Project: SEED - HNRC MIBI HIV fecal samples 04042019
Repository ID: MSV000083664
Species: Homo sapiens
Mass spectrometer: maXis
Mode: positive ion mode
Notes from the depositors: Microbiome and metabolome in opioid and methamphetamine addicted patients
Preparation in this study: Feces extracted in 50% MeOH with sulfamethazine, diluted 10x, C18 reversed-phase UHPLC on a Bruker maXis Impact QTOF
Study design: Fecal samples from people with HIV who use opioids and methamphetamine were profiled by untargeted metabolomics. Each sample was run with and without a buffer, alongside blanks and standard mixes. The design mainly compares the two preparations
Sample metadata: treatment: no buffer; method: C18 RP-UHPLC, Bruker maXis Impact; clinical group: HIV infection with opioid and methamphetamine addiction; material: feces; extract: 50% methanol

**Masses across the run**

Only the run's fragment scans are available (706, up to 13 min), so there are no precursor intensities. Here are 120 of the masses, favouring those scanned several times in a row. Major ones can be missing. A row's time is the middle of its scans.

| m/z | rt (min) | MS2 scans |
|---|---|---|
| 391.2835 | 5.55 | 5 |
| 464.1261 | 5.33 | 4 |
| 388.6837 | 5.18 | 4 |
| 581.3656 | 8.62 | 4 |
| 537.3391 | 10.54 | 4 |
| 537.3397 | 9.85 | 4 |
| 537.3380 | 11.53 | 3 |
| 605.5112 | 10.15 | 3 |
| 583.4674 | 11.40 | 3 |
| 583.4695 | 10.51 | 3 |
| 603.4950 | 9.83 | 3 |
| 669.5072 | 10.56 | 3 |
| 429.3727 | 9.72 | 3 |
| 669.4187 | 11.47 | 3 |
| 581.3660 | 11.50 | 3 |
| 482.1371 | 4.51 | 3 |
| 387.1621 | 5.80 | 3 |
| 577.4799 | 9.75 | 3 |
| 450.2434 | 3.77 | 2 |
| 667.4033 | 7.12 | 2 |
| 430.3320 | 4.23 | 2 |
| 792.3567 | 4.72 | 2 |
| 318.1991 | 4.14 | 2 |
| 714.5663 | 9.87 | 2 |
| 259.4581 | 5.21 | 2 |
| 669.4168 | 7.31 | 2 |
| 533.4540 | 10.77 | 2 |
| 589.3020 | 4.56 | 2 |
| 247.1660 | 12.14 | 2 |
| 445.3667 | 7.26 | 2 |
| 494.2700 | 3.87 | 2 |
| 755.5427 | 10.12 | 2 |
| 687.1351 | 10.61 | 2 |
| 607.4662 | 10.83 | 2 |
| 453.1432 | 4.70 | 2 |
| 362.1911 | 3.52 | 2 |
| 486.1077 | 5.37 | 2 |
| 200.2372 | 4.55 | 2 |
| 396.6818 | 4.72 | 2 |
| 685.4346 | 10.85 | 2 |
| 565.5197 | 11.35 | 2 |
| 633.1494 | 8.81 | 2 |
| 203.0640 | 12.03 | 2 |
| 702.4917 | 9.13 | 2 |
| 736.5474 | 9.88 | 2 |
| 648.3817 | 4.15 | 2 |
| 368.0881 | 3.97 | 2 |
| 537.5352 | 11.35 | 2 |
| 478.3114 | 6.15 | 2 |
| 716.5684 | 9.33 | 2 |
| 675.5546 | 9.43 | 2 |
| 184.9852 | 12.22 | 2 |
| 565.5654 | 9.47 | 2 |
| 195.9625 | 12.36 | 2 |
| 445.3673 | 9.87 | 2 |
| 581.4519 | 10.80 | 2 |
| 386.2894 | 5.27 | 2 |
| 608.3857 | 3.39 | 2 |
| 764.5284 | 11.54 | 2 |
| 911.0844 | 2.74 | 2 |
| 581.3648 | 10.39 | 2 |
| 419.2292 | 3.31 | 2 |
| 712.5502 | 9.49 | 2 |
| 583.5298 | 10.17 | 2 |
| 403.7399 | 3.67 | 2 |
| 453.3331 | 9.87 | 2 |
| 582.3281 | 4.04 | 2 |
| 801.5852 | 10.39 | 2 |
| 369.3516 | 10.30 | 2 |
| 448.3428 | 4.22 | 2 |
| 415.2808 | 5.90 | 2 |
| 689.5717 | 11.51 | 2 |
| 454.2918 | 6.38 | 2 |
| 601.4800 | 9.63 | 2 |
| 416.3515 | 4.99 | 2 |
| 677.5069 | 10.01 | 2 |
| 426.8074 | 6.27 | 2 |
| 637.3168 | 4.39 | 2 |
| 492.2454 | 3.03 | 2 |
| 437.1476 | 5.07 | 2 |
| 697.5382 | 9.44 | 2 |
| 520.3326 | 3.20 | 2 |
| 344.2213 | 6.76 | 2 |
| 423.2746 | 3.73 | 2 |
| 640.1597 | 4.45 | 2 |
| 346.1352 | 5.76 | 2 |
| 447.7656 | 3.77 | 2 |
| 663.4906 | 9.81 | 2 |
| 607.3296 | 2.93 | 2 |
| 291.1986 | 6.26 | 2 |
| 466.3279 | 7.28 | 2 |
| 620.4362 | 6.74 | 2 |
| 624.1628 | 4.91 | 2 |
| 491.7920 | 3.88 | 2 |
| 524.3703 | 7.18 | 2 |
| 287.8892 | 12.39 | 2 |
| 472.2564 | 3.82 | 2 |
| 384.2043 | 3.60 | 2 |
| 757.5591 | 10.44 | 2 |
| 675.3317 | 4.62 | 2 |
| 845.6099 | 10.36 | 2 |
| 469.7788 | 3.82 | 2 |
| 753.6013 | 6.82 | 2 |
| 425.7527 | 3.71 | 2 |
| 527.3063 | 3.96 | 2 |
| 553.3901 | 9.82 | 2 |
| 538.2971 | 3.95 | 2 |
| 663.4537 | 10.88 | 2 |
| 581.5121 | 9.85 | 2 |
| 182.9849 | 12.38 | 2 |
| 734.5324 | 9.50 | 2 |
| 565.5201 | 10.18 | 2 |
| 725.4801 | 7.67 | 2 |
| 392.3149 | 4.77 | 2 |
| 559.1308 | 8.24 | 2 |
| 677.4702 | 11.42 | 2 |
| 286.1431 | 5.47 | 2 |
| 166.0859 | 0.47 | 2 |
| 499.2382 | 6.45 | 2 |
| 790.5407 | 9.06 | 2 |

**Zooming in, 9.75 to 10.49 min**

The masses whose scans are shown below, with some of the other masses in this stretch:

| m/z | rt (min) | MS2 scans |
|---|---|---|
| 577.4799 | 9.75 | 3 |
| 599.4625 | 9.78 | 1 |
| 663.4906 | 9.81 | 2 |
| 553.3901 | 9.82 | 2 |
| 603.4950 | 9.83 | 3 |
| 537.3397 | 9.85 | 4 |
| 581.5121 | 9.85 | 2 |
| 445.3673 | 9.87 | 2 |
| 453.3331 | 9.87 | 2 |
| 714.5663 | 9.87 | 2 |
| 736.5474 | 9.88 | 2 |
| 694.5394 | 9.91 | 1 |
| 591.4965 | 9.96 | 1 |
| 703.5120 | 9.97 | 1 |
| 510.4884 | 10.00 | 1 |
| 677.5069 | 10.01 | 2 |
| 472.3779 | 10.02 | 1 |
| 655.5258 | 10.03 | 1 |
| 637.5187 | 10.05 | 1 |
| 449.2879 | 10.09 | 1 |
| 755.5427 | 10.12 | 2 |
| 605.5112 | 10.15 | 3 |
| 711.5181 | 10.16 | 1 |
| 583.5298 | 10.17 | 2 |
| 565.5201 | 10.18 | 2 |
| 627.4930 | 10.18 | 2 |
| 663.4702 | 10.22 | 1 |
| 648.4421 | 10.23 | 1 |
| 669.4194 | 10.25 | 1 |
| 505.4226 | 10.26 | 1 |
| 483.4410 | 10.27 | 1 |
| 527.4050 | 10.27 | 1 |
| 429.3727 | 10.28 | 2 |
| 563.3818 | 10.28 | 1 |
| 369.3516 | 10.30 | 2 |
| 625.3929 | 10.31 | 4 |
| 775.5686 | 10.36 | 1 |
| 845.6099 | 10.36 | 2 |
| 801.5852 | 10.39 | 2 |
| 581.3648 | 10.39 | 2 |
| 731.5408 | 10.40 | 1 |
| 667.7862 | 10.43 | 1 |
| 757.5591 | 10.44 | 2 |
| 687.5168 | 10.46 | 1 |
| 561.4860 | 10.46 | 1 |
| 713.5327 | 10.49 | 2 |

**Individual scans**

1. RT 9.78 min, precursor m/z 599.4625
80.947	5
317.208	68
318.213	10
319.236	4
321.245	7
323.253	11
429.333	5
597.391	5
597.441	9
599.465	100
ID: Ion formula probably C36H64NaO5+. Estimated probability 0.50.
Peak formulas, by exact mass: 599.465 = C36H64NaO5+ (precursor); 323.253 = C18H36NaO3+

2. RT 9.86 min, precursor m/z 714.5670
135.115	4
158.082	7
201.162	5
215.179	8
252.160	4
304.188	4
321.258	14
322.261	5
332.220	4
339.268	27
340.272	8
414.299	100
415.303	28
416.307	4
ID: Ion C44H76NO6+, likely [M+H]+ of C44H75NO6; structure open. Estimated probability 0.93.
Peak formulas, by exact mass: 414.299 = C26H40NO3+; 339.268 = C24H35O+; 332.220 = C20H30NO3+; 321.258 = C24H33+; 304.188 = C18H26NO3+; 215.179 = C16H23+; 201.162 = C15H21+
Chance of each structure for C44H75NO6 [M+H]+: CCCCCCCCC=CCCCCCCCC(=O)OC1CCC2(C)C(CCC3C2CC(O)C2(C)C(C(C)CCC(=O)NCC(=O)O)CCC32)C1 (in silico) (0.14); none of these (0.86)

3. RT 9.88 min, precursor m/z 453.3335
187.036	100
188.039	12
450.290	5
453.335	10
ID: Ion formula probably C28H46NaO3+. Estimated probability 0.58.
Peak formulas, by exact mass: 453.335 = C28H46NaO3+ (precursor); 187.036 = C9H8NaO3+
Chance of each structure for C28H46O3 [M+Na]+: Cc1c(O)cc2c(c1C=O)OC(C)(CCCC(C)CCCC(C)CCCC(C)C)CC2 (0.11); Cc1cc(O)c(C=O)c2c1OC(C)(CCCC(C)CCCC(C)CCCC(C)C)CC2 (0.10); CC(=O)c1c(O)ccc2c1OC(C)(CCCC(C)CCCC(C)CCCC(C)C)CC2 (0.06); CC(=O)c1cc2c(cc1O)OC(C)(CCCC(C)CCCC(C)CCCC(C)C)CC2 (0.04); none of these (0.69)

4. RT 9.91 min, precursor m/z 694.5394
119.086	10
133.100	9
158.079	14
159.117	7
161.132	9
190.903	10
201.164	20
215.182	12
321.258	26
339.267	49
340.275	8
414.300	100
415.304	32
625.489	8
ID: Tentatively CCCCCC=CCC=CCCCCCCCC(=O)OC1CCC2(C)C(CCC3C2CC(O)C2(C)C(C(C)CCC(=O)NCC(=O)O)CCC32)C1 or a related isomer (C44H73NO6, [M+H-H2O]+). Estimated probability 0.55.
Peak formulas, by exact mass: 414.300 = C26H40NO3+; 339.267 = C24H35O+; 321.258 = C24H33+; 161.132 = C12H17+; 133.100 = C10H13+

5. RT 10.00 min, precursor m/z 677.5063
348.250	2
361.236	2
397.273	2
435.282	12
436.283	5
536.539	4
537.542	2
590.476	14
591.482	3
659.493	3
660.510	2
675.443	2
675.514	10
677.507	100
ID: Tentatively CC(C)CCCCCCCCCCCC(=O)OC(CCCCCCCCCCCC(C)C)CC(=O)NCC(=O)NC(CO)C(=O)O or a related isomer (C37H70N2O7, [M+Na]+). Estimated probability 0.51.
Peak formulas, by exact mass: 677.507 = C37H70N2NaO7+ (precursor); 659.493 = C37H68N2NaO6+ loss of H2O; 590.476 = C36H64NO5+; 536.539 = C35H70NO2+; 435.282 = C22H40N2NaO5+; 361.236 = C22H33O4+
Chance of each structure for C37H70N2O7 [M+Na]+: CC(C)CCCCCCCCCCCC(=O)OC(CCCCCCCCCCCC(C)C)CC(=O)NCC(=O)NC(CO)C(=O)O (0.30); NAGlySer 15:0/17:0, CCCCCCCCCCCCCCC(=O)OC(CCCCCCCC)CCCCCCCC(=O)NCC(=O)NC(CO)C(=O)O (0.07); CCCC(C)CCCCCCCCCC(CC(=O)NCC(=O)NC(CO)C(=O)O)OC(=O)CCCCCCCCCCCC(C)C (0.06); none of these (0.57)

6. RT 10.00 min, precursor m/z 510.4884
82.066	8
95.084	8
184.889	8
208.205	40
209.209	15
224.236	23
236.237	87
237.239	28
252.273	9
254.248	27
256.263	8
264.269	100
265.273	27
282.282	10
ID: Lipid Cer 32:1;O2 (C32H63NO3, [M+H]+); chains and positions are not fixed. Estimated probability 0.95.
Peak formulas, by exact mass: 264.269 = C18H34N+; 256.263 = C16H34NO+; 254.248 = C16H32NO+; 236.237 = C16H30N+; 224.236 = C15H30N+; 208.205 = C14H26N+; 82.066 = C5H8N+

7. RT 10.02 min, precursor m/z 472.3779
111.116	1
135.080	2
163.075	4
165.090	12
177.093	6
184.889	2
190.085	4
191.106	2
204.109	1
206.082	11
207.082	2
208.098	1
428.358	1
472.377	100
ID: Ion formula probably C30H50NO3+. Estimated probability 0.81.
Peak formulas, by exact mass: 472.377 = C30H50NO3+ (precursor); 191.106 = C12H15O2+; 190.085 = C11H12NO2+; 165.090 = C10H13O2+; 163.075 = C10H11O2+; 135.080 = C9H11O+; 111.116 = C8H15+

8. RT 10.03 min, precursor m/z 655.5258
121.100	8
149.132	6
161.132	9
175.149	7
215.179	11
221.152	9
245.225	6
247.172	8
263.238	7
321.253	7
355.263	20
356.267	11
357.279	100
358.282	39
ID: Elutes with scan 5, and together they fit one molecule, C37H70N2O7, as [M+Na]+ there and [M+H]+ here. That would make the ion C37H71N2O7+.
Peak formulas, by exact mass: 357.279 = C24H37O2+; 356.267 = C24H36O2+•; 355.263 = C24H35O2+; 321.253 = C19H33N2O2+; 245.225 = C18H29+; 221.152 = C14H21O2+; 215.179 = C16H23+; 161.132 = C12H17+; 149.132 = C11H17+; 121.100 = C9H13+
Chance of each structure for C37H70N2O7 [M+H]+: NAGlySer 15:0/17:0, CCCCCCCCCCCCCCC(=O)OC(CCCCCCCC)CCCCCCCC(=O)NCC(=O)NC(CO)C(=O)O (0.25); CC(C)CCCCCCCCCCCC(=O)OC(CCCCCCCCCCCC(C)C)CC(=O)NCC(=O)NC(CO)C(=O)O (0.19); CCCCCCCCCCCCCCCC(=O)OC(CCCCCCCCCCCCCC)C(=O)NCC(=O)NC(CO)C(=O)O (0.04); CCCC(C)CCCCCCCCCC(CC(=O)NCC(=O)NC(CO)C(=O)O)OC(=O)CCCCCCCCCCCC(C)C (0.03); CCCCCCCCCCCCCCCCCCCCCC(=O)OC(CCC)CCCCCC(=O)NCC(=O)NC(CO)C(=O)O (0.03); none of these (0.46)

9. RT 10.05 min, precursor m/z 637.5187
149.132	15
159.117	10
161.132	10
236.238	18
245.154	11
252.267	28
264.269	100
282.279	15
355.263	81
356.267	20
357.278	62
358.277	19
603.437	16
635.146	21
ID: Ion formula probably C42H69O4+. This scan alone may not settle the call. Much of the strong signal is not assigned to this ion.

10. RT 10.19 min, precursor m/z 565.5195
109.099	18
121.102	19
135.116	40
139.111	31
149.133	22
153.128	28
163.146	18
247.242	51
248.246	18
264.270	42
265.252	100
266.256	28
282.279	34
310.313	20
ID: Ion formula probably C36H69O4+. This ion alone may not settle the call. Estimated probability 0.76.
Peak formulas, by exact mass: 265.252 = C18H33O+; 247.242 = C18H31+; 163.146 = C12H19+; 153.128 = C10H17O+; 139.111 = C9H15O+; 135.116 = C10H15+

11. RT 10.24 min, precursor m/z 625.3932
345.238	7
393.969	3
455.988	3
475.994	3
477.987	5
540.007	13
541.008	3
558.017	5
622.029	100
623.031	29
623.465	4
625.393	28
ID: Ion formula probably C34H57O10+. This spectrum alone may not be enough to confirm it. Much of the strong signal is not assigned to this ion.

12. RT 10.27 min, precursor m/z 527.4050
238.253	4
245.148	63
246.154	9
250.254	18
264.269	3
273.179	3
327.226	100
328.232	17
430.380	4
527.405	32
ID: Ranked ion formulas (unconfirmed): C29H55N2O6+ 0.62. If C29H55N2O6+: peaks explained: 327.226 C17H31N2O4+, 245.148 C11H21N2O4+, 238.253 C16H32N+. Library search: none.

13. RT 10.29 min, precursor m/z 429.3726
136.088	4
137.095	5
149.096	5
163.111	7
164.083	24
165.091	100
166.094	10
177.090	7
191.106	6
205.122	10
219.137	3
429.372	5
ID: Ion C29H49O2+, likely [M+H]+ of C29H48O2; structure open. Estimated probability 0.74.
Peak formulas, by exact mass: 429.372 = C29H49O2+ (precursor); 205.122 = C13H17O2+; 191.106 = C12H15O2+; 177.090 = C11H13O2+; 165.091 = C10H13O2+; 164.083 = C10H12O2+•; 163.111 = C11H15O+; 149.096 = C10H13O+; 137.095 = C9H13O+

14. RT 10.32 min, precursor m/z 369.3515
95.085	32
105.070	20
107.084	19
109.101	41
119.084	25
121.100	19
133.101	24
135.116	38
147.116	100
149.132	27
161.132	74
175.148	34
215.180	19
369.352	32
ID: The ion is C27H45+. Estimated probability 1.00. Class: Steroids and steroid derivatives.
Peak formulas, by exact mass: 369.352 = C27H45+ (precursor); 215.180 = C16H23+; 175.148 = C13H19+; 161.132 = C12H17+; 149.132 = C11H17+; 147.116 = C11H15+; 135.116 = C10H15+; 133.101 = C10H13+; 121.100 = C9H13+; 119.084 = C9H11+; 109.101 = C8H13+; 107.084 = C8H11+; 105.070 = C8H9+; 95.085 = C7H11+

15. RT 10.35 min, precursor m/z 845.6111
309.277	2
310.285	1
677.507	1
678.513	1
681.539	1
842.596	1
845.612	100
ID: Ion formula probably C48H86NaO10+. This ion alone may not settle the call. Estimated probability 0.72.
Peak formulas, by exact mass: 845.612 = C48H86NaO10+ (precursor); 681.539 = C42H74NaO5+; 309.277 = C20H37O2+

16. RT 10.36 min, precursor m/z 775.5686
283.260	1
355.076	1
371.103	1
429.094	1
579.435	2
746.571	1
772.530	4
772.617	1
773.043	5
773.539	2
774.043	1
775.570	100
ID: Ion formula probably C44H80NaO9+. This ion alone may not settle the call.

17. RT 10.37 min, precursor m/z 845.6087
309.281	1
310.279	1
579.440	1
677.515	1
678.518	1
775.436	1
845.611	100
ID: Ion formula probably C48H86NaO10+. This ion alone may not settle the call.

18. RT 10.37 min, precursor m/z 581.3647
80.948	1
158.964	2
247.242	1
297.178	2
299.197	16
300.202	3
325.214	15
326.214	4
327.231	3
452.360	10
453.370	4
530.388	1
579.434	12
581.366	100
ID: Ion formula probably C30H54NaO9+. This ion alone may not settle the call.

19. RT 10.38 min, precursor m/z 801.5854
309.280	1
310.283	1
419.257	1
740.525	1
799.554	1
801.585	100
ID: Ion formula probably C46H82NaO9+. This ion alone may not settle the call.

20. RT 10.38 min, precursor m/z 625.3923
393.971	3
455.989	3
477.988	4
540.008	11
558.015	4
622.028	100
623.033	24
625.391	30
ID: The ion is C32H58NaO10+. This ion alone may not settle the call. Much of the strong signal is not assigned to this ion.

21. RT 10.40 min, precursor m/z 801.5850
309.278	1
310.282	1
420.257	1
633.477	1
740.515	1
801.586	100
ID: Ion formula probably C46H82NaO9+. This ion alone may not settle the call.

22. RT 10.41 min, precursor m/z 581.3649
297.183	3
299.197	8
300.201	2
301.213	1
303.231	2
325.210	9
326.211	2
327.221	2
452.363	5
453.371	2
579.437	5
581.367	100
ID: Ion formula probably C30H54NaO9+. This ion alone may not settle the call.

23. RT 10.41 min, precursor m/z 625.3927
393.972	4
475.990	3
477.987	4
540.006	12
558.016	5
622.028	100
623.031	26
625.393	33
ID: The ion is C32H58NaO10+. This ion alone may not settle the call. Much of the strong signal is not assigned to this ion.

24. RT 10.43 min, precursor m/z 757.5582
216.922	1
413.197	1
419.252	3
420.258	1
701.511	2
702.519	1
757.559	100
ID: Ion formula probably C44H78NaO8+. This ion alone may not settle the call.

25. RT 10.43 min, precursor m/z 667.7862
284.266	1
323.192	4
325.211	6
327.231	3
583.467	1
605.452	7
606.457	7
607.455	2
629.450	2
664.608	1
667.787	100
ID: Reads as inorganic or metal-containing ion. This scan alone may not settle the call. Estimated probability 0.77.

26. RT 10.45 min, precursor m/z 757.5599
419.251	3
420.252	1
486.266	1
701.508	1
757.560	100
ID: Ion formula probably C44H78NaO8+. This ion alone may not settle the call.

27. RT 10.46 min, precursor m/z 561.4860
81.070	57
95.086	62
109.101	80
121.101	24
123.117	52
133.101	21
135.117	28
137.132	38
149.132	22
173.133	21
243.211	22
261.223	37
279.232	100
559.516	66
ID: The ion is C36H65O4+. Estimated probability 1.00.
Peak formulas, by exact mass: 243.211 = C18H27+; 149.132 = C11H17+; 137.132 = C10H17+; 135.117 = C10H15+; 133.101 = C10H13+; 123.117 = C9H15+; 121.101 = C9H13+; 109.101 = C8H13+; 95.086 = C7H11+; 81.070 = C6H9+

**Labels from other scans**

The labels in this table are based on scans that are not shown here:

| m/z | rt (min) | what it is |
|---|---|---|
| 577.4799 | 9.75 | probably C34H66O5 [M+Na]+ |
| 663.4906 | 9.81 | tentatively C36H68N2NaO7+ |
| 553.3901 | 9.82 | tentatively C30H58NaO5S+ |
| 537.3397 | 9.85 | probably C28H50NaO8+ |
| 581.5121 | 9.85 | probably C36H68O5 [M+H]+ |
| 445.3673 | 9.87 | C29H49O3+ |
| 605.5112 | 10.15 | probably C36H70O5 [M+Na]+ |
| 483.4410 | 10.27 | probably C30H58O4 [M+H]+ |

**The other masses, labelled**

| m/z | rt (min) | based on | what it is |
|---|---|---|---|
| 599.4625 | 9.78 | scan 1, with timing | tentatively C36H64NaO5+, though it may just be [M+2Na-H]+ of the molecule that gives 577.4799 (C34H66O5) |
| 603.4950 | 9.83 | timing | probably [M+Na]+ of the molecule that gives 581.5121 (C36H68O5) |
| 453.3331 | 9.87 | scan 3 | tentatively C28H46NaO3+ |
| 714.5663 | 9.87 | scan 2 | probably C44H75NO6 [M+H]+ |
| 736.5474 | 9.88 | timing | probably [M+Na]+ of the molecule that gives 714.5663 (C44H75NO6) |
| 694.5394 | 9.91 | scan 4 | tentatively CCCCCC=CCC=CCCCCCCCC(=O)OC1CCC2(C)C(CCC3C2CC(O)C2(C)C(C(C)CCC(=O)NCC(=O)O)CCC32)C1 or an isomer, C44H73NO6 [M+H-H2O]+ |
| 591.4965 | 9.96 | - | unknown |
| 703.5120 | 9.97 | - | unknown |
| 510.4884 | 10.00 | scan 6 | Cer 32:1;O2, C32H63NO3 [M+H]+ |
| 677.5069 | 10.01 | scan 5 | tentatively CC(C)CCCCCCCCCCCC(=O)OC(CCCCCCCCCCCC(C)C)CC(=O)NCC(=O)NC(CO)C(=O)O or an isomer, C37H70N2O7 [M+Na]+ |
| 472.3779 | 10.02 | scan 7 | tentatively C30H50NO3+ |
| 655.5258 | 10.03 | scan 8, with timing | probably [M+H]+ of the molecule that gives 677.5069 (C37H70N2O7) |
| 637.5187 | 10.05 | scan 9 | tentatively C42H69O4+ (the spectrum may be mixed) |
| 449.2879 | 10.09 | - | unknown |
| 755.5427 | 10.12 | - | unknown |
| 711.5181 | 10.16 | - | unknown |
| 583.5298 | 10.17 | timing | probably [M+H]+ of the molecule that gives 605.5112 (C36H70O5) |
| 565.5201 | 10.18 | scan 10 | tentatively C36H69O4+ |
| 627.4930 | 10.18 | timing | probably [M+2Na-H]+ of the molecule that gives 605.5112 (C36H70O5) |
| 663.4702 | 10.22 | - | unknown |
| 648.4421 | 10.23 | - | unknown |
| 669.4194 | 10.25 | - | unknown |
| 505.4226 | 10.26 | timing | probably [M+Na]+ of the molecule that gives 483.4410 (C30H58O4) |
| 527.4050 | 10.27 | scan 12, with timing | probably [M+2Na-H]+ of the molecule that gives 483.4410 (C30H58O4) |
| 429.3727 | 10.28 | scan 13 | probably C29H48O2 [M+H]+ |
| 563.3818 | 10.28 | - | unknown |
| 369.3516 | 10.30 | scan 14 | C27H45+ |
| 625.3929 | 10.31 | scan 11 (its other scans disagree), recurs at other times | tentatively C34H57O10+ (the spectrum may be mixed) (perhaps background, or a peak's tail) |
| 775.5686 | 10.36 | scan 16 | tentatively C44H80NaO9+ |
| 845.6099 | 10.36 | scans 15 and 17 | tentatively C48H86NaO10+ |
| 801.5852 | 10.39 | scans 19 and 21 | tentatively C46H82NaO9+ |
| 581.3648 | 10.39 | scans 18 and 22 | tentatively C30H54NaO9+ |
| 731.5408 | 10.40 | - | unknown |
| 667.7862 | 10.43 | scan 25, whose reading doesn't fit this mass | unknown |
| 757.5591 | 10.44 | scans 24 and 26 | tentatively C44H78NaO8+ |
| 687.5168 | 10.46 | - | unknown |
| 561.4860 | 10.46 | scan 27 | C36H65O4+ |
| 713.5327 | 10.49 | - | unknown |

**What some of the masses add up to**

- At 9.85 min, 2 masses probably come from one molecule, C36H68O5: 581.5121 [M+H]+ and 603.4950 [M+Na]+.
- At 9.87 min, 2 masses probably come from one molecule, C44H75NO6: 714.5663 [M+H]+ and 736.5474 [M+Na]+.
- At 10.01 min, 2 masses probably come from one molecule, tentatively CC(C)CCCCCCCCCCCC(=O)OC(CCCCCCCCCCCC(C)C)CC(=O)NCC(=O)NC(CO)C(=O)O or an isomer (C37H70N2O7): 677.5069 [M+Na]+ and 655.5258 [M+H]+.
- At 10.15 min, 3 masses probably come from one molecule, C36H70O5: 605.5112 [M+Na]+, 583.5298 [M+H]+ and 627.4930 [M+2Na-H]+.
- At 10.27 min, 3 masses probably come from one molecule, C30H58O4: 483.4410 [M+H]+, 505.4226 [M+Na]+ and 527.4050 [M+2Na-H]+.